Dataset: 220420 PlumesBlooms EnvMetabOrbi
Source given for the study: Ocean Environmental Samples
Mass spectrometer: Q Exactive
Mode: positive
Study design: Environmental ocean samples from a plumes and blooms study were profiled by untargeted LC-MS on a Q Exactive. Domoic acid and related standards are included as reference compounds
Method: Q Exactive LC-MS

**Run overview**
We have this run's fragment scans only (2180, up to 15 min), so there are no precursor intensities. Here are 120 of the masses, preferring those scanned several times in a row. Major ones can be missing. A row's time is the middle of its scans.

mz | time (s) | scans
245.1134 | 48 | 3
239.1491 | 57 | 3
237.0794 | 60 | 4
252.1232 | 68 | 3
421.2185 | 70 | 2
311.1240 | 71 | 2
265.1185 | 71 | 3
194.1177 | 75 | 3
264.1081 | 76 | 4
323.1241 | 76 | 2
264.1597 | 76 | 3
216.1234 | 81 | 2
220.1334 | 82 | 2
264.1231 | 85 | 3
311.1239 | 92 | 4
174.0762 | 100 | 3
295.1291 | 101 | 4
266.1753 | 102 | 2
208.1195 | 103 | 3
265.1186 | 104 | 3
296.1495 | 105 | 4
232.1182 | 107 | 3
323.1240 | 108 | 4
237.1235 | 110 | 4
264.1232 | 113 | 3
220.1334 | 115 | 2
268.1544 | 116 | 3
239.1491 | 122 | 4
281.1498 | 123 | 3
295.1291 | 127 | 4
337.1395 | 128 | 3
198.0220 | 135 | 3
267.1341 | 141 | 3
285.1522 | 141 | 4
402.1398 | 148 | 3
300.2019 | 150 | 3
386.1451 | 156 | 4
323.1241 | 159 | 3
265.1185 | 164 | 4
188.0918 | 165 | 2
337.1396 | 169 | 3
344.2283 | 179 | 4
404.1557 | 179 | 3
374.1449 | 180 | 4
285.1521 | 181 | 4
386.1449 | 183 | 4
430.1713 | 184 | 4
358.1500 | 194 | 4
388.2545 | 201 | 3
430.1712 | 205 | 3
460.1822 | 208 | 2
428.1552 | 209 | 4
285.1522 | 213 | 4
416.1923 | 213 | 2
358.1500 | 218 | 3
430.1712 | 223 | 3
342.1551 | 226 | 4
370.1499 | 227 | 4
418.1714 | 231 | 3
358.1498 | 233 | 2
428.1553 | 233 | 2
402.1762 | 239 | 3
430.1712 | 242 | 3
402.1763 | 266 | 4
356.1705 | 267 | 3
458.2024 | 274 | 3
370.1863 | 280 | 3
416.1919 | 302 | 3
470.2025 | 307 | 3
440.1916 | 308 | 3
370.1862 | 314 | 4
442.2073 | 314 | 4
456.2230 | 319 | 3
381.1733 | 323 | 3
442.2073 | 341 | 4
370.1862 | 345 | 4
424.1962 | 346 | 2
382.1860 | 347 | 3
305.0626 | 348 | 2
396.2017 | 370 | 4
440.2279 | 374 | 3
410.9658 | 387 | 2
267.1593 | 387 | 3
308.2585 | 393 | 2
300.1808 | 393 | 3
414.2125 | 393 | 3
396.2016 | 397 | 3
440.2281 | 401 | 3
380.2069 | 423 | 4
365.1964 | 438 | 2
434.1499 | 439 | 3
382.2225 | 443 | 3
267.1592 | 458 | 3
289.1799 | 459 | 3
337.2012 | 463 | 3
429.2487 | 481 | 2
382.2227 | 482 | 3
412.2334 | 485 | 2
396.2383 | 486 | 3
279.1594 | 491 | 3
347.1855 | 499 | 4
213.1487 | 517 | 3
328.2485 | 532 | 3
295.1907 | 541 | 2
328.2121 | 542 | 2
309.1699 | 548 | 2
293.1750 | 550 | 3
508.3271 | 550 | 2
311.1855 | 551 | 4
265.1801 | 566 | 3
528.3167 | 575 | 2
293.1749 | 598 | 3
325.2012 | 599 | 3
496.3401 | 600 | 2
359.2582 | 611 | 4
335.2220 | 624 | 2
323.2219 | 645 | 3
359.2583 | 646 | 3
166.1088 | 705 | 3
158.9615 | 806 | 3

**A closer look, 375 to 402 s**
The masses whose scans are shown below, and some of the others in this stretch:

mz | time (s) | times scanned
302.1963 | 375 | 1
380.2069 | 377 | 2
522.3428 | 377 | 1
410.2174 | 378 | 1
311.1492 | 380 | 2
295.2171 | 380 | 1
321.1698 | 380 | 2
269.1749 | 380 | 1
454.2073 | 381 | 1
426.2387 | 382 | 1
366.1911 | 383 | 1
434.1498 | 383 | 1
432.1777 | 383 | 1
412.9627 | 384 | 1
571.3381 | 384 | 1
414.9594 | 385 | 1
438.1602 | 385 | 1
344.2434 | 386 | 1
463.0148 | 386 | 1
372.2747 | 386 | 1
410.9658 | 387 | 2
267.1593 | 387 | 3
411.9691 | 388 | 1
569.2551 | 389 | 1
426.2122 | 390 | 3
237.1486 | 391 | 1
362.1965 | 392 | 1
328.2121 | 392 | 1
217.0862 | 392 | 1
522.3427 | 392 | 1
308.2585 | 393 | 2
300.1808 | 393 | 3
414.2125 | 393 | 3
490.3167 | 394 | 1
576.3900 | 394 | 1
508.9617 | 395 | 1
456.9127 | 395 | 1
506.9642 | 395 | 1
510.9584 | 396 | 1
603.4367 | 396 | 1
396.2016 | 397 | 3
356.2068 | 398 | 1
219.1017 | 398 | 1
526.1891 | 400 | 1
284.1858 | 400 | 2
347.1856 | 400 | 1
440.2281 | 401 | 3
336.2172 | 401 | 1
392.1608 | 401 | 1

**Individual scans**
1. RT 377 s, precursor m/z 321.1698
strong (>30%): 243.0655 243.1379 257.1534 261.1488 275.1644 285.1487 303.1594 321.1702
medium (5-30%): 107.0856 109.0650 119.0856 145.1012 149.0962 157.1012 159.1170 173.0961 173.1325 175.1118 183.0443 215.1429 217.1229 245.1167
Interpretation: Ion C18H25O5+, likely [M+H]+ of C18H24O5; structure open. (p = 0.86).
Fragment ions: 107.0856: C8H11+; 109.0650: C7H9O+; 119.0856: C9H11+; 149.0962: C10H13O+ (loss of C8H12O4); 157.1012: C12H13+ (loss of C6H12O5); 159.1170: C12H15+ (loss of C6H10O5); 173.0961: C12H13O+ (loss of C6H12O4); 173.1325: C13H17+ (loss of C5H8O5); 175.1118: C12H15O+ (loss of C6H10O4); 215.1429: C15H19O+ (loss of C3H6O4); 217.1229: C14H17O2+ (loss of C4H8O3); 243.1379: C16H19O2+ (loss of C2H6O3); 245.1167: C15H17O3+ (loss of C3H8O2); 257.1534: C17H21O2+ (loss of CH2O2 + H2O); 261.1488: C16H21O3+ (loss of C2H4O2); 275.1644: C17H23O3+ (loss of CH2O2); 285.1487: C18H21O3+ (loss of 2 H2O); 303.1594: C18H23O4+ (loss of H2O); 321.1702: C18H25O5+ (precursor)

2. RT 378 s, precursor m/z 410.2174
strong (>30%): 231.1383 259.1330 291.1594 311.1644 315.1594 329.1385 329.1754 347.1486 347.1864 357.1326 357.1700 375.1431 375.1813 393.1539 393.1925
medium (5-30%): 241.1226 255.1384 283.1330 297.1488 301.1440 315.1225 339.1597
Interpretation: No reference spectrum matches. No confident formula. Mass differences fit H2O + NH3 to 375.1813.

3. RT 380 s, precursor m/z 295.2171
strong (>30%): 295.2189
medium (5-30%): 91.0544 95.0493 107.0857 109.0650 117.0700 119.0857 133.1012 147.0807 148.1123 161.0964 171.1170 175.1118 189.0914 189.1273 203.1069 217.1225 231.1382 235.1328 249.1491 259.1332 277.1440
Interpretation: Ion formula probably C20H27N2+.

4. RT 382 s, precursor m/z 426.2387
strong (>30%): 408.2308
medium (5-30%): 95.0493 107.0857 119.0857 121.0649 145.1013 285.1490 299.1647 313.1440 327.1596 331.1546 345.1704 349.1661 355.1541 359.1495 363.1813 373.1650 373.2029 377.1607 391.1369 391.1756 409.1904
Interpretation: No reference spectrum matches. No confident formula. Low-mass fragments fit 121.0649 C8H9O+, 119.0857 C9H11+, 107.0857 C8H11+, 95.0493 C6H7O+.

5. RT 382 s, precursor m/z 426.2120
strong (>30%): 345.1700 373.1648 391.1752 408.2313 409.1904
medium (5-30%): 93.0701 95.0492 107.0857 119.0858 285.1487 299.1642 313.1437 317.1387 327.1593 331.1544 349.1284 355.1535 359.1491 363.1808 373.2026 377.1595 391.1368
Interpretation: Ion C21H32NO8+, likely [M+NH4]+ of C21H28O8; structure open. (p = 0.95).
Fragment ions: 93.0701: C7H9+; 95.0492: C6H7O+; 107.0857: C8H11+; 119.0858: C9H11+; 285.1487: C18H21O3+; 299.1642: C19H23O3+; 313.1437: C19H21O4+; 317.1387: C18H21O5+; 327.1593: C20H23O4+; 331.1544: C19H23O5+; 345.1700: C20H25O5+; 349.1284: C18H21O7+; 355.1535: C21H23O5+; 359.1491: C20H23O6+; 363.1808: C20H27O6+ (loss of CH5NO2); 373.1648: C21H25O6+ (loss of 2 H2O + NH3); 377.1595: C20H25O7+; 391.1752: C21H27O7+ (loss of H2O + NH3)

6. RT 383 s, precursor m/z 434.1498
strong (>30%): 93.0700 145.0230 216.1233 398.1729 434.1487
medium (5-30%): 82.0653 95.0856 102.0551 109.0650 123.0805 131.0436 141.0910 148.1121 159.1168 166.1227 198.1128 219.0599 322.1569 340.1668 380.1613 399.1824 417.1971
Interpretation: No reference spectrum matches. No confident formula. Mass differences fit HCl to 398.1729. Low-mass fragments fit 166.1227 C10H16NO+, 159.1168 C12H15+, 148.1121 C10H14N+, 141.0910 C8H13O2+, 123.0805 C8H11O+, 109.0650 C7H9O+, 102.0551 C4H8NO2+, 95.0856 C7H11+, 93.0700 C7H9+, 82.0653 C5H8N+.

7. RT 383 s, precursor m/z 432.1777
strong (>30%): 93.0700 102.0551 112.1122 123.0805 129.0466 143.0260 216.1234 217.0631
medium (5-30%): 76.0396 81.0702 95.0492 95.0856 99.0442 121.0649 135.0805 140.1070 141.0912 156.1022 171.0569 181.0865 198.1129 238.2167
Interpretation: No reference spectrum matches. Candidate ion formulas, none certain: C19H31NO8P+ 0.38. Low-mass fragments fit 156.1022 C8H14NO2+, 141.0912 C8H13O2+, 140.1070 C8H14NO+, 135.0805 C9H11O+, 123.0805 C8H11O+, 121.0649 C8H9O+, 112.1122 C7H14N+, 102.0551 C4H8NO2+, 99.0442 C5H7O2+, 95.0856 C7H11+, 95.0492 C6H7O+, 93.0700 C7H9+, 81.0702 C6H9+, 76.0396 C2H6NO2+.

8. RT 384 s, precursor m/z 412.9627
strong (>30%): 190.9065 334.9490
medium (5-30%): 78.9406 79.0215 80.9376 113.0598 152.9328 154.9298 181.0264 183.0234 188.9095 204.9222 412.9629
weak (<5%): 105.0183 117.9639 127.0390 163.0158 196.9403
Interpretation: Reads as inorganic or metal-containing ion. (p = 0.80)

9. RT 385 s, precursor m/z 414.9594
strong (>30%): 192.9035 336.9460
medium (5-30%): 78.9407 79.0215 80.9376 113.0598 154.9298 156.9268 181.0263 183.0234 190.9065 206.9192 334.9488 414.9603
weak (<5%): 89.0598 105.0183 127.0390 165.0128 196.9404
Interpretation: Reads as inorganic or metal-containing ion. (p = 0.80)

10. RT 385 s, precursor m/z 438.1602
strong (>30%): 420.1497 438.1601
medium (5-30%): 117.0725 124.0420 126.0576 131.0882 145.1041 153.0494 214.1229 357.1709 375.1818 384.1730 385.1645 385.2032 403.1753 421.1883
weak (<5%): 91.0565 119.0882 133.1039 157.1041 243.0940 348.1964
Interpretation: Ion C23H30Cl2NO3+, likely [M+H]+ of C23H29Cl2NO3; structure open. A better scan would help confirm this. (p = 0.75).
Fragment ions: 214.1229: C14H16NO+; 243.0940: C16H16Cl+ (loss of C7H14ClNO3); 384.1730: C23H27ClNO2+; 420.1497: C23H28Cl2NO2+ (loss of H2O); 438.1601: C23H30Cl2NO3+ (precursor)

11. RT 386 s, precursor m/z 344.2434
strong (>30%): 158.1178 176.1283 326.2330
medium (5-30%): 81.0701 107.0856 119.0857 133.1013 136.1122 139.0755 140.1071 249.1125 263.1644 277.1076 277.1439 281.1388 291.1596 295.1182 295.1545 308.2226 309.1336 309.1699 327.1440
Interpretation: Ion C18H34NO5+, likely [M+H]+ of C18H33NO5; structure open. (p = 0.84).
Fragment ions: 81.0701: C6H9+; 107.0856: C8H11+; 119.0857: C9H11+; 136.1122: C9H14N+; 139.0755: C8H11O2+; 140.1071: C8H14NO+; 158.1178: C8H16NO2+ (loss of C10H18O3); 176.1283: C8H18NO3+ (loss of C10H16O2); 263.1644: C16H23O3+; 308.2226: C18H30NO3+ (loss of 2 H2O); 326.2330: C18H32NO4+ (loss of H2O)

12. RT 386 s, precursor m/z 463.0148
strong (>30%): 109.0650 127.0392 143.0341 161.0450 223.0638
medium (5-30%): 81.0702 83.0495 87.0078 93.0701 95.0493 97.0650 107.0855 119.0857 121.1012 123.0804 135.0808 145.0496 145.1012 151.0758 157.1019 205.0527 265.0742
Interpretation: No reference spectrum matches. Candidate ion formulas, none certain: C11H17N2O14P2+ 0.68. Top candidate: [M+H]+ of C11H16N2O14P2. Under C11H17N2O14P2+: fragments: 161.0450 C6H9O5+, 151.0758 C9H11O2+, 145.0496 C6H9O4+, 143.0341 C6H7O4+, 135.0808 C9H11O+, 127.0392 C6H7O3+, 123.0804 C8H11O+, 121.1012 C9H13+, 119.0857 C9H11+, 109.0650 C7H9O+, 107.0855 C8H11+, 97.0650 C6H9O+, 95.0493 C6H7O+, 93.0701 C7H9+, 87.0078 C3H3O3+, 83.0495 C5H7O+, 81.0702 C6H9+.

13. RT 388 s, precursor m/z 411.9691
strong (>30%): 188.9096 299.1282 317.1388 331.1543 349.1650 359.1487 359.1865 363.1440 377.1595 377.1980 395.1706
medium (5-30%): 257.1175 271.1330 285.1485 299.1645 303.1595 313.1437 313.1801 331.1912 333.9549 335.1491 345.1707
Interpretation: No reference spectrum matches. No confident formula.

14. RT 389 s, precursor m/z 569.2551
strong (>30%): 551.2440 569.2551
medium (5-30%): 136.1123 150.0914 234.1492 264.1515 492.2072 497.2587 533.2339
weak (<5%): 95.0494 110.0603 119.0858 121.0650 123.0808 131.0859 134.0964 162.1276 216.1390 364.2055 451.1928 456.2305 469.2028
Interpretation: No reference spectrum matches. Candidate ion formulas, none certain: C23H41N2O14+ 0.75; C36H33N4O3+ 0.21. Top candidate: [M+H]+ of C23H40N2O14. Under C23H41N2O14+: assigned product ions: 551.2440 C23H39N2O13+, 533.2339 C23H37N2O12+, 497.2587 C22H41O12+, 492.2072 C21H34NO12+, 469.2028 C18H33N2O12+, 451.1928 C18H31N2O11+, 234.1492 C14H20NO2+, 216.1390 C14H18NO+, 162.1276 C11H16N+, 150.0914 C9H12NO+, 136.1123 C9H14N+, 134.0964 C9H12N+, 131.0859 C10H11+, 123.0808 C8H11O+, 121.0650 C8H9O+, 119.0858 C9H11+, 110.0603 C6H8NO+, 95.0494 C6H7O+. Mass differences fit H2O to 551.2440, 2 H2O to 533.2339.

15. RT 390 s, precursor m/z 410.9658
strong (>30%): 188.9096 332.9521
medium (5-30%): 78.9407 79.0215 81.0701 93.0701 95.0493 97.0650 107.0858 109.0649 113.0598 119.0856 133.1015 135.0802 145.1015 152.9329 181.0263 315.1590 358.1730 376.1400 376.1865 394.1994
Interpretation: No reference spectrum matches. No confident formula. Low-mass fragments fit 135.0802 C9H11O+, 119.0856 C9H11+, 113.0598 C6H9O2+, 109.0649 C7H9O+, 107.0858 C8H11+, 97.0650 C6H9O+, 95.0493 C6H7O+, 93.0701 C7H9+, 81.0701 C6H9+.

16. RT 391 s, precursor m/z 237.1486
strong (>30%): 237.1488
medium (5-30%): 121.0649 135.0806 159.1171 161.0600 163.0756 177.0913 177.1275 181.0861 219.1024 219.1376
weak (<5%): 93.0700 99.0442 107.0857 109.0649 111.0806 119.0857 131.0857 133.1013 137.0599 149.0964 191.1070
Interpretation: Ion C14H21O3+, likely [M+H]+ of C14H20O3; structure open. (p = 0.83).
Fragment ions: 93.0700: C7H9+ (loss of C7H12O3); 99.0442: C5H7O2+ (loss of C9H14O); 107.0857: C8H11+ (loss of C6H10O3); 109.0649: C7H9O+ (loss of C7H12O2); 111.0806: C7H11O+ (loss of C7H10O2); 119.0857: C9H11+ (loss of C5H10O3); 121.0649: C8H9O+ (loss of C6H12O2); 131.0857: C10H11+ (loss of C4H10O3); 135.0806: C9H11O+ (loss of C5H10O2); 137.0599: C8H9O2+ (loss of C6H12O); 149.0964: C10H13O+ (loss of C4H8O2); 159.1171: C12H15+ (loss of C2H6O3); 163.0756: C10H11O2+ (loss of C4H10O); 177.0913: C11H13O2+ (loss of C3H8O); 177.1275: C12H17O+ (loss of C2H4O2); 181.0861: C10H13O3+ (loss of C4H8); 191.1070: C12H15O2+ (loss of C2H6O); 219.1376: C14H19O2+ (loss of H2O); 237.1488: C14H21O3+ (precursor)

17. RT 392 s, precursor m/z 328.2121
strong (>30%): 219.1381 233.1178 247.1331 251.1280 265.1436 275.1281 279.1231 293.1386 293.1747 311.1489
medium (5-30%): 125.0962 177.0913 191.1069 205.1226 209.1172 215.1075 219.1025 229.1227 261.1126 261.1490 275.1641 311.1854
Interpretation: Ion C17H30NO5+, likely [M+NH4]+ of C17H26O5; structure open. (p = 0.94).
Fragment ions: 125.0962: C8H13O+; 177.0913: C11H13O2+; 209.1172: C12H17O3+ (loss of C5H13NO2); 215.1075: C14H15O2+; 219.1381: C14H19O2+; 229.1227: C15H17O2+; 233.1178: C14H17O3+; 247.1331: C15H19O3+; 251.1280: C14H19O4+; 261.1490: C16H21O3+; 265.1436: C15H21O4+; 275.1641: C17H23O3+ (loss of 2 H2O + NH3); 293.1747: C17H25O4+ (loss of H2O + NH3); 311.1854: C17H27O5+ (loss of NH3)

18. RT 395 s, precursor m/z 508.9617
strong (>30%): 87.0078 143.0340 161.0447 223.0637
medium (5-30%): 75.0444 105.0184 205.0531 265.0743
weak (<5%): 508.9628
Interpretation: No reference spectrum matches. No confident formula. Low-mass fragments fit 161.0447 C6H9O5+, 143.0340 C6H7O4+, 105.0184 C3H5O4+, 87.0078 C3H3O3+, 75.0444 C3H7O2+.

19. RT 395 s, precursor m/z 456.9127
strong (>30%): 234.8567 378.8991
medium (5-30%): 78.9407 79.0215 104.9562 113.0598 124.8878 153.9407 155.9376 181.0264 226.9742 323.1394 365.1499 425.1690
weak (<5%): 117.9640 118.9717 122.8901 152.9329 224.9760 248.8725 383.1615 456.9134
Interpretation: Reads as inorganic or metal-containing ion. (p = 0.80)

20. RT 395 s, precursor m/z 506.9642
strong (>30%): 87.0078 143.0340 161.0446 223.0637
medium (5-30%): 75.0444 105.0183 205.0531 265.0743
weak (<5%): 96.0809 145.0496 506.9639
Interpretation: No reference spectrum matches. No confident formula. Low-mass fragments fit 161.0446 C6H9O5+, 143.0340 C6H7O4+, 105.0183 C3H5O4+, 87.0078 C3H3O3+, 75.0444 C3H7O2+.

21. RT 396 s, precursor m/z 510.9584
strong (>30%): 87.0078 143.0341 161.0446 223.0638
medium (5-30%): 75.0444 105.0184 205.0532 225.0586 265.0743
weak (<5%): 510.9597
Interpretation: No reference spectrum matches. No confident formula. Low-mass fragments fit 161.0446 C6H9O5+, 143.0341 C6H7O4+, 105.0184 C3H5O4+, 87.0078 C3H3O3+, 75.0444 C3H7O2+.

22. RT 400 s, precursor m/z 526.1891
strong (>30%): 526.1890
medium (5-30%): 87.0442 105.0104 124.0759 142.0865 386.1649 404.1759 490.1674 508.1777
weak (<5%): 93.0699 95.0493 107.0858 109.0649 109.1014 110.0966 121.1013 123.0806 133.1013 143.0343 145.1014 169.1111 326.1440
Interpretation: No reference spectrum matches. Candidate ion formulas, none certain: C31H29ClN3O3+ 0.10. Mass differences fit H2O to 508.1777, 2 H2O to 490.1674. Low-mass fragments fit 143.0343 C6H7O4+, 142.0865 C7H12NO2+, 124.0759 C7H10NO+, 123.0806 C8H11O+, 121.1013 C9H13+, 110.0966 C7H12N+, 109.1014 C8H13+, 109.0649 C7H9O+, 107.0858 C8H11+, 95.0493 C6H7O+, 93.0699 C7H9+, 87.0442 C4H7O2+.

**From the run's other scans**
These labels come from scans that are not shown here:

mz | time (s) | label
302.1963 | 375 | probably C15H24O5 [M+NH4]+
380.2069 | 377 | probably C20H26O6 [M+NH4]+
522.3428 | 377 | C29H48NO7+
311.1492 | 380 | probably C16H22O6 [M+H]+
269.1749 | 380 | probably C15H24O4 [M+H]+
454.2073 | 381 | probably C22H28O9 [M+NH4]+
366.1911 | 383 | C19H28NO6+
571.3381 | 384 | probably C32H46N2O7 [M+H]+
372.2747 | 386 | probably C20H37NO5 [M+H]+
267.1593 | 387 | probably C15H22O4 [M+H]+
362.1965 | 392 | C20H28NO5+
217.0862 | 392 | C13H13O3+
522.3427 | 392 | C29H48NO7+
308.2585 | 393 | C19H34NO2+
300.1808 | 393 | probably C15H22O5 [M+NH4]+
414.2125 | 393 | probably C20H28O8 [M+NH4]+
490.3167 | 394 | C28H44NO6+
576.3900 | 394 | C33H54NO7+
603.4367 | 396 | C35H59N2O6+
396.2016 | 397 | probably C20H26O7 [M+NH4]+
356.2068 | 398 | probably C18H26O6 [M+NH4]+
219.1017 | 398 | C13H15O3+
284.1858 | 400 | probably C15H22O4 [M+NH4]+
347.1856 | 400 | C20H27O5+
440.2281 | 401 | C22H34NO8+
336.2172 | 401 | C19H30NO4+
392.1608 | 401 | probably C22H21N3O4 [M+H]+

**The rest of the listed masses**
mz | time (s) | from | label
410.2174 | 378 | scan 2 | unknown
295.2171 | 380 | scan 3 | tentatively C20H27N2+
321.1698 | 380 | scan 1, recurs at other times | probably C18H24O5 [M+H]+ (perhaps background, or a peak's tail)
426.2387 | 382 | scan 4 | unknown
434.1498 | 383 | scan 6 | unknown
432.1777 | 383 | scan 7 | unknown
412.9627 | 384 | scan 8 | probably an inorganic or metal-containing ion
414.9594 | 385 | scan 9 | probably an inorganic or metal-containing ion
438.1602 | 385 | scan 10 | probably C23H29Cl2NO3 [M+H]+
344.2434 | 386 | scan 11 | probably C18H33NO5 [M+H]+
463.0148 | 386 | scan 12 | unknown
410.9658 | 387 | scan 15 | unknown
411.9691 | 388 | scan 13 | unknown
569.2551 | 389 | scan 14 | unknown
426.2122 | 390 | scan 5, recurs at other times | probably C21H28O8 [M+NH4]+ (perhaps background, or a peak's tail)
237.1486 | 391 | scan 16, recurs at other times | probably C14H20O3 [M+H]+ (perhaps background, or a peak's tail)
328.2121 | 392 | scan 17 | probably C17H26O5 [M+NH4]+
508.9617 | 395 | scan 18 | unknown
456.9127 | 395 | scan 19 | probably an inorganic or metal-containing ion
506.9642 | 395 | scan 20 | unknown
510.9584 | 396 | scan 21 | unknown
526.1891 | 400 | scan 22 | unknown